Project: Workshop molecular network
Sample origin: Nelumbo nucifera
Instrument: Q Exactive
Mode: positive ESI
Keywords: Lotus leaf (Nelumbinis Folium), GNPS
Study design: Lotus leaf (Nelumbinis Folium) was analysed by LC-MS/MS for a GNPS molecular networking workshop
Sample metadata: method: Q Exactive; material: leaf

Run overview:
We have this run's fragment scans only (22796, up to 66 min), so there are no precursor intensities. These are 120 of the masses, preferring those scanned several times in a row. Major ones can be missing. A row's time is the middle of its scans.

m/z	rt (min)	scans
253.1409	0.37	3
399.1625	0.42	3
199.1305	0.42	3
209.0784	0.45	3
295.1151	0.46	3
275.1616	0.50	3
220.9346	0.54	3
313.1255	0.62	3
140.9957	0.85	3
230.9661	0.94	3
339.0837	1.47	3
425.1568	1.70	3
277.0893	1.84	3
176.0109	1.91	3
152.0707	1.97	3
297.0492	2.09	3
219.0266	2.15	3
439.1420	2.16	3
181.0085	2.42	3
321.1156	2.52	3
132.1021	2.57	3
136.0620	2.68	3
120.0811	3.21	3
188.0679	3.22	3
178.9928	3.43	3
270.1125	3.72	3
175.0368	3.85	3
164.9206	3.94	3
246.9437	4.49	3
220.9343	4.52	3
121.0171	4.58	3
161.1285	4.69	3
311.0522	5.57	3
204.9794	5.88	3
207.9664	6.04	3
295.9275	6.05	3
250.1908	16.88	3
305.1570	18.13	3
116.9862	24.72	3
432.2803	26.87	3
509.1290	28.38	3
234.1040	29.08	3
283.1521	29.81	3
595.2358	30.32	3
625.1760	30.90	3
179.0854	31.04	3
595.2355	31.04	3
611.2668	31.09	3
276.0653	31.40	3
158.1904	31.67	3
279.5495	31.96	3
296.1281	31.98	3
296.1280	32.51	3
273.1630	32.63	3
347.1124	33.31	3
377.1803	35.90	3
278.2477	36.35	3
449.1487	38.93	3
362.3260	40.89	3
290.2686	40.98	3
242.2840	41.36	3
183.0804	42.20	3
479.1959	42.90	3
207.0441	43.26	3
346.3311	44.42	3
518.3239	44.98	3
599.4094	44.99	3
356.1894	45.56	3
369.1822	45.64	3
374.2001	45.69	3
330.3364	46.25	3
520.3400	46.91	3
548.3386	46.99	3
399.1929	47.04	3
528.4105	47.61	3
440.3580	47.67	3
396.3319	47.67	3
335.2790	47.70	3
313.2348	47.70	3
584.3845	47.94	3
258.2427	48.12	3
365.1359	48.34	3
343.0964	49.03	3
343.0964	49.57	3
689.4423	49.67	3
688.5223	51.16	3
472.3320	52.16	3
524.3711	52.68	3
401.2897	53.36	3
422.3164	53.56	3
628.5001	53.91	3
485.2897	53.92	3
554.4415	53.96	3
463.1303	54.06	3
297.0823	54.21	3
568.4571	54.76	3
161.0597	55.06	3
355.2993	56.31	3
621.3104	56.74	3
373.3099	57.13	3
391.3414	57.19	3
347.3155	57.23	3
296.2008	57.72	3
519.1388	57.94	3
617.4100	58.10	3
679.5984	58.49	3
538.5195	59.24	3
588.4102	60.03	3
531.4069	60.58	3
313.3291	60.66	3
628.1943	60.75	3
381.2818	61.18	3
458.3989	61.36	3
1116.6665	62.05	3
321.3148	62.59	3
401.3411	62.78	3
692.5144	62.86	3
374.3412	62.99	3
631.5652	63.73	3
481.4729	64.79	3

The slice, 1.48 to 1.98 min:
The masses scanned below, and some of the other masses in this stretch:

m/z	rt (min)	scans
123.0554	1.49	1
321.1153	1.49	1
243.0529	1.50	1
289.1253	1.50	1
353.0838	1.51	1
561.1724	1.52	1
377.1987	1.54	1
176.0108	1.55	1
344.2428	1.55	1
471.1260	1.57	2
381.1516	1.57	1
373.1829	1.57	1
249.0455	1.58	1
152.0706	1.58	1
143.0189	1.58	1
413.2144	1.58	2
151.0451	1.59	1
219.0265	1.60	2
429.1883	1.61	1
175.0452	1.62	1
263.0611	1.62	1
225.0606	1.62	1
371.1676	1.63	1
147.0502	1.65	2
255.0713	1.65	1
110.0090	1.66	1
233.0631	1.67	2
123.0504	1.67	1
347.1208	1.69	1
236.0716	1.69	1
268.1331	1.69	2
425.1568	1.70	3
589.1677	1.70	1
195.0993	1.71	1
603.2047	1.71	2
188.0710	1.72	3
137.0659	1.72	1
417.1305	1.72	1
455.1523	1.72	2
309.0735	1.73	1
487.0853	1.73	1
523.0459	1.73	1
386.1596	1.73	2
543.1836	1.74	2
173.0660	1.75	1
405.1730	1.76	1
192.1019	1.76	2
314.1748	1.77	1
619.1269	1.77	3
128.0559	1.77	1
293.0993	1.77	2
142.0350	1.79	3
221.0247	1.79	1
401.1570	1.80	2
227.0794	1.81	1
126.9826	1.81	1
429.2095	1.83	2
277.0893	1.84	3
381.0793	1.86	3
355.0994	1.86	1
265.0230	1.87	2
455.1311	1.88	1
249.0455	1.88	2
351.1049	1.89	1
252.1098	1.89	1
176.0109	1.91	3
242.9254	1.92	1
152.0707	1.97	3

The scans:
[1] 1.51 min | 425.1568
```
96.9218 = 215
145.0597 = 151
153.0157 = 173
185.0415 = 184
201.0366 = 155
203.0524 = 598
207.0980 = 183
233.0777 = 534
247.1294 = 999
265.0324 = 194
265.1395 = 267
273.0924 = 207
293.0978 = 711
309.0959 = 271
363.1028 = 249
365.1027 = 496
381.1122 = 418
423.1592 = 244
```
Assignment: Ion formula probably C22H26NaO7+.

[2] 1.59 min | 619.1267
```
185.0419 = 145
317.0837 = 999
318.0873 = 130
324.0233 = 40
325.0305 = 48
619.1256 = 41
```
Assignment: [M+Na]+ of C26H28O16; a weak lead is Quercetin 3-sambubioside, O=c1c(OC2OC(CO)C(O)C(O)C2OC2OCC(O)C(O)C2O)c(-c2ccc(O)c(O)c2)oc2cc(O)cc(O)c12 or something close to it. (p = 0.52). Likely class: Flavonoids.
Assigned peaks: 185.0419 C6H10NaO5+; 317.0837 C11H18NaO9+; 619.1256 C26H28NaO16+ (precursor)
Possible structures for C26H28O16 [M+Na]+ (probability): Quercetin 3-sambubioside, O=c1c(OC2OC(CO)C(O)C(O)C2OC2OCC(O)C(O)C2O)c(-c2ccc(O)c(O)c2)oc2cc(O)cc(O)c12: 29%; Quercetin-3-O-vicianoside, O=c1c(OC2OC(COC3OCC(O)C(O)C3O)C(O)C(O)C2O)c(-c2ccc(O)c(O)c2)oc2cc(O)cc(O)c12: 5%; not listed: 66%

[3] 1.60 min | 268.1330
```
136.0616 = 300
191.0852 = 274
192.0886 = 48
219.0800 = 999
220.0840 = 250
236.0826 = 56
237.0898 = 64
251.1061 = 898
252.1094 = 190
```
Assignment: Level 2: 1-methoxy-5,6,6a,7-tetrahydro-4H-dibenzo[de,g]quinolin-2-ol | C17H17NO2 | [M+H]+ | COc1c(O)cc2c3c1-c1ccccc1CC3NCC2.
Assigned peaks: 191.0852 C15H11+; 219.0800 C16H11O+; 251.1061 C17H15O2+

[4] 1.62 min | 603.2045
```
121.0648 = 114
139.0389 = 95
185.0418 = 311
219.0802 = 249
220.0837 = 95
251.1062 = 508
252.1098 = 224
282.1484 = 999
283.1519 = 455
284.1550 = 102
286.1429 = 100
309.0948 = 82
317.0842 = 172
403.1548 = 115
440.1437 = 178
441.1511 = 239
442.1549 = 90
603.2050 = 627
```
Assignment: Ion formula probably C28H36NaO13+. (p = 0.67).
Assigned peaks: 121.0648 C8H9O+; 139.0389 C7H7O3+; 185.0418 C6H10NaO5+; 219.0802 C16H11O+; 251.1062 C17H15O2+; 309.0948 C13H18NaO7+; 317.0842 C11H18NaO9+; 403.1548 C25H23O5+; 440.1437 C22H25NaO8+•; 441.1511 C22H26NaO8+; 603.2050 C28H36NaO13+ (precursor)

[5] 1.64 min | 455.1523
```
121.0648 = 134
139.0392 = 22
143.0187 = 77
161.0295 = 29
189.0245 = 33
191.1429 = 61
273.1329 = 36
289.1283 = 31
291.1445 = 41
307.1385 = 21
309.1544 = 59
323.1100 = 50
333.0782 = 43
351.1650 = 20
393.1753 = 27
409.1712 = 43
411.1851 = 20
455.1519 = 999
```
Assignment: Ion formula probably C19H28NaO11+. (p = 0.74).
Assigned peaks: 121.0648 C8H9O+; 139.0392 C7H7O3+; 191.1429 C13H19O+; 273.1329 C13H21O6+; 289.1283 C13H21O7+; 291.1445 C13H23O7+; 307.1385 C13H23O8+; 309.1544 C13H25O8+; 323.1100 C14H20NaO7+; 351.1650 C15H27O9+; 455.1519 C19H28NaO11+ (precursor)

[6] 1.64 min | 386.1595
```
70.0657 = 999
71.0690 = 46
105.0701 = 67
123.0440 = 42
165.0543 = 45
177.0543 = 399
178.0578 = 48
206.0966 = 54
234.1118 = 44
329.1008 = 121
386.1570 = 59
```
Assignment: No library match. Candidate ion formulas, none certain: C21H24NO6+, score 0.82. The first would be C21H23NO6 as [M+H]+. Under C21H24NO6+: fragments: 234.1118 C13H16NO3+, 206.0966 C15H12N+, 177.0543 C10H9O3+, 165.0543 C9H9O3+, 123.0440 C7H7O2+, 105.0701 C8H9+, 70.0657 C4H8N+.

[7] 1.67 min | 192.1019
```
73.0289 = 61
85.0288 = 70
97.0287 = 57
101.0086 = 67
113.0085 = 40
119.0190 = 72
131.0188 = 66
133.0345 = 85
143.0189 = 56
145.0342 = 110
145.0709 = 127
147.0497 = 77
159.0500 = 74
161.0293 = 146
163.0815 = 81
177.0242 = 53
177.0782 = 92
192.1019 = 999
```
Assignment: Ion formula probably C11H14NO2+.

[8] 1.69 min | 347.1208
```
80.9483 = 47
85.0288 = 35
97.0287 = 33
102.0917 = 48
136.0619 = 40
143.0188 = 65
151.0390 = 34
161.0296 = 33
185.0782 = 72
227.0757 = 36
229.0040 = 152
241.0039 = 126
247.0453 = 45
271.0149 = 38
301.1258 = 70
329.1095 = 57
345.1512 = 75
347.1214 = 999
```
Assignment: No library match. Formula: undetermined. By mass alone: 136.0619 C5H6N5+, 102.0917 C5H12NO+, 97.0287 C5H5O2+, 85.0288 C4H5O2+. Commonly read as 136.0619 (protonated adenine), though other structures fit.

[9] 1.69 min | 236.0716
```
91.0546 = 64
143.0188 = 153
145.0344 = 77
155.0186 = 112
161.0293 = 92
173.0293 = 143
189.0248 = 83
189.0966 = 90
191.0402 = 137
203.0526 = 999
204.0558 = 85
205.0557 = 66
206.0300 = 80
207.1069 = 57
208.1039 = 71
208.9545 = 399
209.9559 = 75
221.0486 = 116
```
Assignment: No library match. Formula: undetermined.

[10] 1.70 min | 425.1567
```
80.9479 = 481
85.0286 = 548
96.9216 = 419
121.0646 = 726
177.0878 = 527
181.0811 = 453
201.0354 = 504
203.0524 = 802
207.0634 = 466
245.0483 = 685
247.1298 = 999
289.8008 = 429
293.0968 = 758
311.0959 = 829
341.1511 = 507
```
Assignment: Ion formula probably C22H26NaO7+.

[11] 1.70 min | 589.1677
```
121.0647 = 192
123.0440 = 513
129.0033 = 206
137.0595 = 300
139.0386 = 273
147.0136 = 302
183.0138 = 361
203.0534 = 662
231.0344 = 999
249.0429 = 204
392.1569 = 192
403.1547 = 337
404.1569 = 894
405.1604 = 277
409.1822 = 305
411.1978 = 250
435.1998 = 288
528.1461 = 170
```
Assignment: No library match. Formula: undetermined. By mass alone: 139.0386 C7H7O3+, 123.0440 C7H7O2+, 121.0647 C8H9O+.

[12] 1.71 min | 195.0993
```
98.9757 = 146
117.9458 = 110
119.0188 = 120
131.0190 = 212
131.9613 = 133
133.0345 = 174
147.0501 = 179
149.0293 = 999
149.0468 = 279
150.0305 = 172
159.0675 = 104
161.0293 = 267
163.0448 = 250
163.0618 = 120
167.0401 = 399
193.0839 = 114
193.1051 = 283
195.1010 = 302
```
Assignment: Ion formula probably C9H16NaO3+. May be an in-source fragment. Some main peaks are unassigned, so the spectrum may be mixed.

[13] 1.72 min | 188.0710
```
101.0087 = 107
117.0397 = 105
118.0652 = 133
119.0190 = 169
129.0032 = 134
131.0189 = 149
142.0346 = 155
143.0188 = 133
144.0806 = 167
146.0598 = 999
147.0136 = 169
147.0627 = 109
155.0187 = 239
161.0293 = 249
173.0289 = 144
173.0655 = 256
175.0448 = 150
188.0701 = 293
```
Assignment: Ion formula probably C11H10NO2+. Some main peaks are unassigned, so the spectrum may be mixed.

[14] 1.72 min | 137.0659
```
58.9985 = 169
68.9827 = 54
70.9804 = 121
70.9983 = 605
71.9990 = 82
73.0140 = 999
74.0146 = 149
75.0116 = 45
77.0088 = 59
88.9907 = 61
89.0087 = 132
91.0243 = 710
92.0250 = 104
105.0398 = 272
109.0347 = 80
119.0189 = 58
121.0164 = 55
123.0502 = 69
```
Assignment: Likely magnesium adduct ion: MgC3H13O4+. (p = 0.61)

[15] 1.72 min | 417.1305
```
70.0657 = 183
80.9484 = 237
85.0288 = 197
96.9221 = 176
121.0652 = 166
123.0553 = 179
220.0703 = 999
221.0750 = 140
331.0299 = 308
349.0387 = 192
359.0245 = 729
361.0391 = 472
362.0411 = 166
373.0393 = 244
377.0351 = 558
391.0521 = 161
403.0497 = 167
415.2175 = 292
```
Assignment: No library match. Formula: undetermined. By mass alone: 123.0553 C6H7N2O+, 121.0652 C8H9O+, 85.0288 C4H5O2+, 70.0657 C4H8N+. Commonly read as 70.0657 (proline immonium), though other structures fit.

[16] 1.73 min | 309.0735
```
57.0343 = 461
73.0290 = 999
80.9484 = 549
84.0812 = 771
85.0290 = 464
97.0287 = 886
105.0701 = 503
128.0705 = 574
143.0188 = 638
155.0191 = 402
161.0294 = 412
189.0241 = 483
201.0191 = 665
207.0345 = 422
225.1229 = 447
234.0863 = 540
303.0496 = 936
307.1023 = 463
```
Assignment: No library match. Formula: undetermined. By mass alone: 128.0705 C6H10NO2+, 105.0701 C8H9+, 97.0287 C5H5O2+, 85.0290 C4H5O2+, 84.0812 C5H10N+, 73.0290 C3H5O2+. Commonly read as 84.0812 (lysine or pipecolate immonium), though other structures fit.

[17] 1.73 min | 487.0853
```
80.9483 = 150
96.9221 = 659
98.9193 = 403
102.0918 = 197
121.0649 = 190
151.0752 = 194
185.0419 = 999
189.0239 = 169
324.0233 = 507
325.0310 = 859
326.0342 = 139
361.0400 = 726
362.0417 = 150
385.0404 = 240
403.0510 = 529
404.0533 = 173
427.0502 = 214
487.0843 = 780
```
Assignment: Ion formula probably C21H20NaO12+.

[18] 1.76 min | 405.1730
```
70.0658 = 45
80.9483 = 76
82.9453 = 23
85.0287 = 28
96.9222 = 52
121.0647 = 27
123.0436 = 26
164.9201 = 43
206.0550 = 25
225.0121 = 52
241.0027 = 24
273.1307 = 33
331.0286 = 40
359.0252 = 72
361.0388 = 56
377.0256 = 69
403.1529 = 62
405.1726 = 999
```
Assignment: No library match. Formula: undetermined. Mass differences fit C5H8O4 to 273.1307. By mass alone: 121.0647 C8H9O+, 85.0287 C4H5O2+.

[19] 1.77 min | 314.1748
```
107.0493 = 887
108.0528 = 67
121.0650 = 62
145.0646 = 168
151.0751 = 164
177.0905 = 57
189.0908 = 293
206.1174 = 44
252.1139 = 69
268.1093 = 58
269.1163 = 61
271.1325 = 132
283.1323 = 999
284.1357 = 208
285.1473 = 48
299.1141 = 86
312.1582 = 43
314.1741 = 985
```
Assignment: C19H23NO3, [M+H]+: Armepavine or an isomer (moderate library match). c1cc(O)ccc1CC1c2cc(OC)c(OC)cc2CCN1C.
Assigned peaks: 107.0493 C7H7O+; 121.0650 C8H9O+; 145.0646 C10H9O+; 151.0751 C9H11O2+; 177.0905 C11H13O2+; 189.0908 C12H13O2+; 206.1174 C12H16NO2+; 271.1325 C17H19O3+; 283.1323 C18H19O3+; 314.1741 C19H24NO3+ (precursor)

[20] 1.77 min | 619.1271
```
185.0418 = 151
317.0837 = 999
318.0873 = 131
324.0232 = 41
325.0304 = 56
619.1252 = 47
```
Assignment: [M+Na]+ of C26H28O16; a weak lead is Quercetin 3-sambubioside, O=c1c(OC2OC(CO)C(O)C(O)C2OC2OCC(O)C(O)C2O)c(-c2ccc(O)c(O)c2)oc2cc(O)cc(O)c12 or something close to it. (p = 0.52). Likely class: Flavonoids.
Assigned peaks: 185.0418 C6H10NaO5+; 317.0837 C11H18NaO9+; 619.1252 C26H28NaO16+ (precursor)
Possible structures for C26H28O16 [M+Na]+ (probability): Quercetin 3-sambubioside, O=c1c(OC2OC(CO)C(O)C(O)C2OC2OCC(O)C(O)C2O)c(-c2ccc(O)c(O)c2)oc2cc(O)cc(O)c12: 29%; Quercetin-3-O-vicianoside, O=c1c(OC2OC(COC3OCC(O)C(O)C3O)C(O)C(O)C2O)c(-c2ccc(O)c(O)c2)oc2cc(O)cc(O)c12: 5%; not listed: 66%

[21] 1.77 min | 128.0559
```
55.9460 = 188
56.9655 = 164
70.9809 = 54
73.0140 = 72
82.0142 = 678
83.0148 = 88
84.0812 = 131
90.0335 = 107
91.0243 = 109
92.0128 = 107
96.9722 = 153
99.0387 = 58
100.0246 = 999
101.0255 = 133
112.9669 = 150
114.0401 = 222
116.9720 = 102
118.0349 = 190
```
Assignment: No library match. Formula: undetermined. Mass differences fit C2H4 to 100.0246, C2H6O to 82.0142.

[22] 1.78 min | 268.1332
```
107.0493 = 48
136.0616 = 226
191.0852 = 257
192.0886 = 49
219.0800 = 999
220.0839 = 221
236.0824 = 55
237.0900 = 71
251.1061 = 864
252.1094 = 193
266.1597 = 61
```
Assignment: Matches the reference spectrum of 1-methoxy-5,6,6a,7-tetrahydro-4H-dibenzo[de,g]quinolin-2-ol. Formula C17H17NO2, ion [M+H]+, structure COc1c(O)cc2c3c1-c1ccccc1CC3NCC2.
Assigned peaks: 191.0852 C15H11+; 219.0800 C16H11O+; 251.1061 C17H15O2+

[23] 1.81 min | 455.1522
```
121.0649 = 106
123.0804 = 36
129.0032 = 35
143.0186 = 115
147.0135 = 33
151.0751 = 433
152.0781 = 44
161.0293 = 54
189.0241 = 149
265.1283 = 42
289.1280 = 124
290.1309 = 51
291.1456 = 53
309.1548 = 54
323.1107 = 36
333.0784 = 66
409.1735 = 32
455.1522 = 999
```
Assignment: Ion formula probably C19H28NaO11+. This scan alone may not settle the call. (p = 0.73).
Assigned peaks: 121.0649 C8H9O+; 123.0804 C8H11O+; 151.0751 C9H11O2+; 265.1283 C11H21O7+; 289.1280 C13H21O7+; 309.1548 C13H25O8+; 323.1107 C14H20NaO7+; 455.1522 C19H28NaO11+ (precursor)

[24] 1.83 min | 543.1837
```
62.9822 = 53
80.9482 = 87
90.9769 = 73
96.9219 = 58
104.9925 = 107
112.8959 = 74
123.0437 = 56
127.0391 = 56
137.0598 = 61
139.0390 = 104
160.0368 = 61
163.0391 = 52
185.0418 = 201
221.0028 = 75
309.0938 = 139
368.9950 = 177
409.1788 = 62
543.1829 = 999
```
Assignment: Likely formula C26H32O11 ([M+Na]+, ion C26H32NaO11+).

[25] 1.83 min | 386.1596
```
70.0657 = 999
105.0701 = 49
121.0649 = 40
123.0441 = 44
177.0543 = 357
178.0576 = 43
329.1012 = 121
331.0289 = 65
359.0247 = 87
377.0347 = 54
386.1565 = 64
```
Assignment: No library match. Candidate ion formulas, none certain: C21H24NO6+, score 0.90. The first would be C21H23NO6 as [M+H]+. Under C21H24NO6+: fragment formulas: 177.0543 C10H9O3+, 123.0441 C7H7O2+, 121.0649 C8H9O+, 105.0701 C8H9+, 70.0657 C4H8N+.

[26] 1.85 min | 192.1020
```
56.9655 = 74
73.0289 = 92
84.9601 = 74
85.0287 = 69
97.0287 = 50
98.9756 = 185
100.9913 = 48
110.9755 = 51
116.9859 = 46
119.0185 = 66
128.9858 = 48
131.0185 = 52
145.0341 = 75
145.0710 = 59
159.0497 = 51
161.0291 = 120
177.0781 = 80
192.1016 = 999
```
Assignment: Ion formula probably C11H14NO2+. This scan alone may not settle the call.

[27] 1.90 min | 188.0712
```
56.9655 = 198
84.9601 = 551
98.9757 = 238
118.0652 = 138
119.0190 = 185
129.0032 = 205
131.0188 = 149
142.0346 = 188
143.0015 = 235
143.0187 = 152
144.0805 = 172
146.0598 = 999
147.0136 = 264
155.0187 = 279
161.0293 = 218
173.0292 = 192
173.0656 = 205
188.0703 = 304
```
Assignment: Ion formula probably C11H10NO2+. This scan alone may not settle the call. Some main peaks are unassigned, so the spectrum may be mixed.

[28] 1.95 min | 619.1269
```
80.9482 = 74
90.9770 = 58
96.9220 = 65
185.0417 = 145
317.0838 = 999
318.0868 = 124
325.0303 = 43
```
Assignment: [M+Na]+ of C26H28O16; a weak lead is Quercetin 3-sambubioside, O=c1c(OC2OC(CO)C(O)C(O)C2OC2OCC(O)C(O)C2O)c(-c2ccc(O)c(O)c2)oc2cc(O)cc(O)c12 or something close to it. (p = 0.51). Likely class: Flavonoids.
Assigned peaks: 185.0417 C6H10NaO5+; 317.0838 C11H18NaO9+
Possible structures for C26H28O16 [M+Na]+ (probability): Quercetin 3-sambubioside, O=c1c(OC2OC(CO)C(O)C(O)C2OC2OCC(O)C(O)C2O)c(-c2ccc(O)c(O)c2)oc2cc(O)cc(O)c12: 29%; Quercetin-3-O-vicianoside, O=c1c(OC2OC(COC3OCC(O)C(O)C3O)C(O)C(O)C2O)c(-c2ccc(O)c(O)c2)oc2cc(O)cc(O)c12: 5%; not listed: 66%

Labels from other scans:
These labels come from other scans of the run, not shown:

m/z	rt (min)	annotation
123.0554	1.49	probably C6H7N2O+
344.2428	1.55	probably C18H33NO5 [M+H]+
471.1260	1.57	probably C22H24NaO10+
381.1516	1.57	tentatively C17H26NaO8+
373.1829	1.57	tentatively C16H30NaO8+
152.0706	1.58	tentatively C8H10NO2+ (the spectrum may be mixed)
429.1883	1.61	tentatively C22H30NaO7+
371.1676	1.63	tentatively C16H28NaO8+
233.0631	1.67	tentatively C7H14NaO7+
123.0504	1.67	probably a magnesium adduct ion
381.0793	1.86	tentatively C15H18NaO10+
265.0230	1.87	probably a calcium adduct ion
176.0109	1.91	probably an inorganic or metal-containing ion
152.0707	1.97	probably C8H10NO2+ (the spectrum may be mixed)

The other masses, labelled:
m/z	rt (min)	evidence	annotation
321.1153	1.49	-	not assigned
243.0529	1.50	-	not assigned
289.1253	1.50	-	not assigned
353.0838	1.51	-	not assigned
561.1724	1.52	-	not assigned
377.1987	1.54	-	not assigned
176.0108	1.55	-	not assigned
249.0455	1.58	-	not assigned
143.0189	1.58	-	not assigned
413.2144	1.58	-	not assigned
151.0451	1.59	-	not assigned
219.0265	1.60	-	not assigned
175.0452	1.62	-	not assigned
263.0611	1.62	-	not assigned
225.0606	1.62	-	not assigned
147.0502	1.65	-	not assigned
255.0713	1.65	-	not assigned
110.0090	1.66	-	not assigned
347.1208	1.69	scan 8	not assigned
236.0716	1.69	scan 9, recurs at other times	not assigned (perhaps background, or a peak's tail)
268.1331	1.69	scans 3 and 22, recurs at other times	putatively 1-methoxy-5,6,6a,7-tetrahydro-4H-dibenzo[de,g]quinolin-2-ol, C17H17NO2 [M+H]+ (perhaps background, or a peak's tail)
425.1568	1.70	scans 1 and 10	tentatively C22H26NaO7+
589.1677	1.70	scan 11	not assigned
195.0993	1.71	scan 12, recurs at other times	tentatively C9H16NaO3+ (the spectrum may be mixed) (perhaps background, or a peak's tail)
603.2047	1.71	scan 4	tentatively C28H36NaO13+
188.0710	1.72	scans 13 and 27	tentatively C11H10NO2+ (the spectrum may be mixed)
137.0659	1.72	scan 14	probably a magnesium adduct ion
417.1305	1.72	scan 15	not assigned
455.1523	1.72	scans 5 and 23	tentatively C19H28NaO11+
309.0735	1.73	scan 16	not assigned
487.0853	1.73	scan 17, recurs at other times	tentatively C21H20NaO12+ (perhaps background, or a peak's tail)
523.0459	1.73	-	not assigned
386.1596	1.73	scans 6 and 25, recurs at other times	not assigned (perhaps background, or a peak's tail)
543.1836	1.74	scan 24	probably C26H32O11 [M+Na]+
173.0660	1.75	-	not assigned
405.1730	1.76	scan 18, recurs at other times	not assigned (perhaps background, or a peak's tail)
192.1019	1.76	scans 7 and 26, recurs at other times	tentatively C11H14NO2+ (perhaps background, or a peak's tail)
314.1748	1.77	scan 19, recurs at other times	tentatively Armepavine or an isomer, C19H23NO3 [M+H]+ (perhaps background, or a peak's tail)
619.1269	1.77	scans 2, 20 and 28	tentatively Quercetin 3-sambubioside or an isomer, C26H28O16 [M+Na]+
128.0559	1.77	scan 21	not assigned
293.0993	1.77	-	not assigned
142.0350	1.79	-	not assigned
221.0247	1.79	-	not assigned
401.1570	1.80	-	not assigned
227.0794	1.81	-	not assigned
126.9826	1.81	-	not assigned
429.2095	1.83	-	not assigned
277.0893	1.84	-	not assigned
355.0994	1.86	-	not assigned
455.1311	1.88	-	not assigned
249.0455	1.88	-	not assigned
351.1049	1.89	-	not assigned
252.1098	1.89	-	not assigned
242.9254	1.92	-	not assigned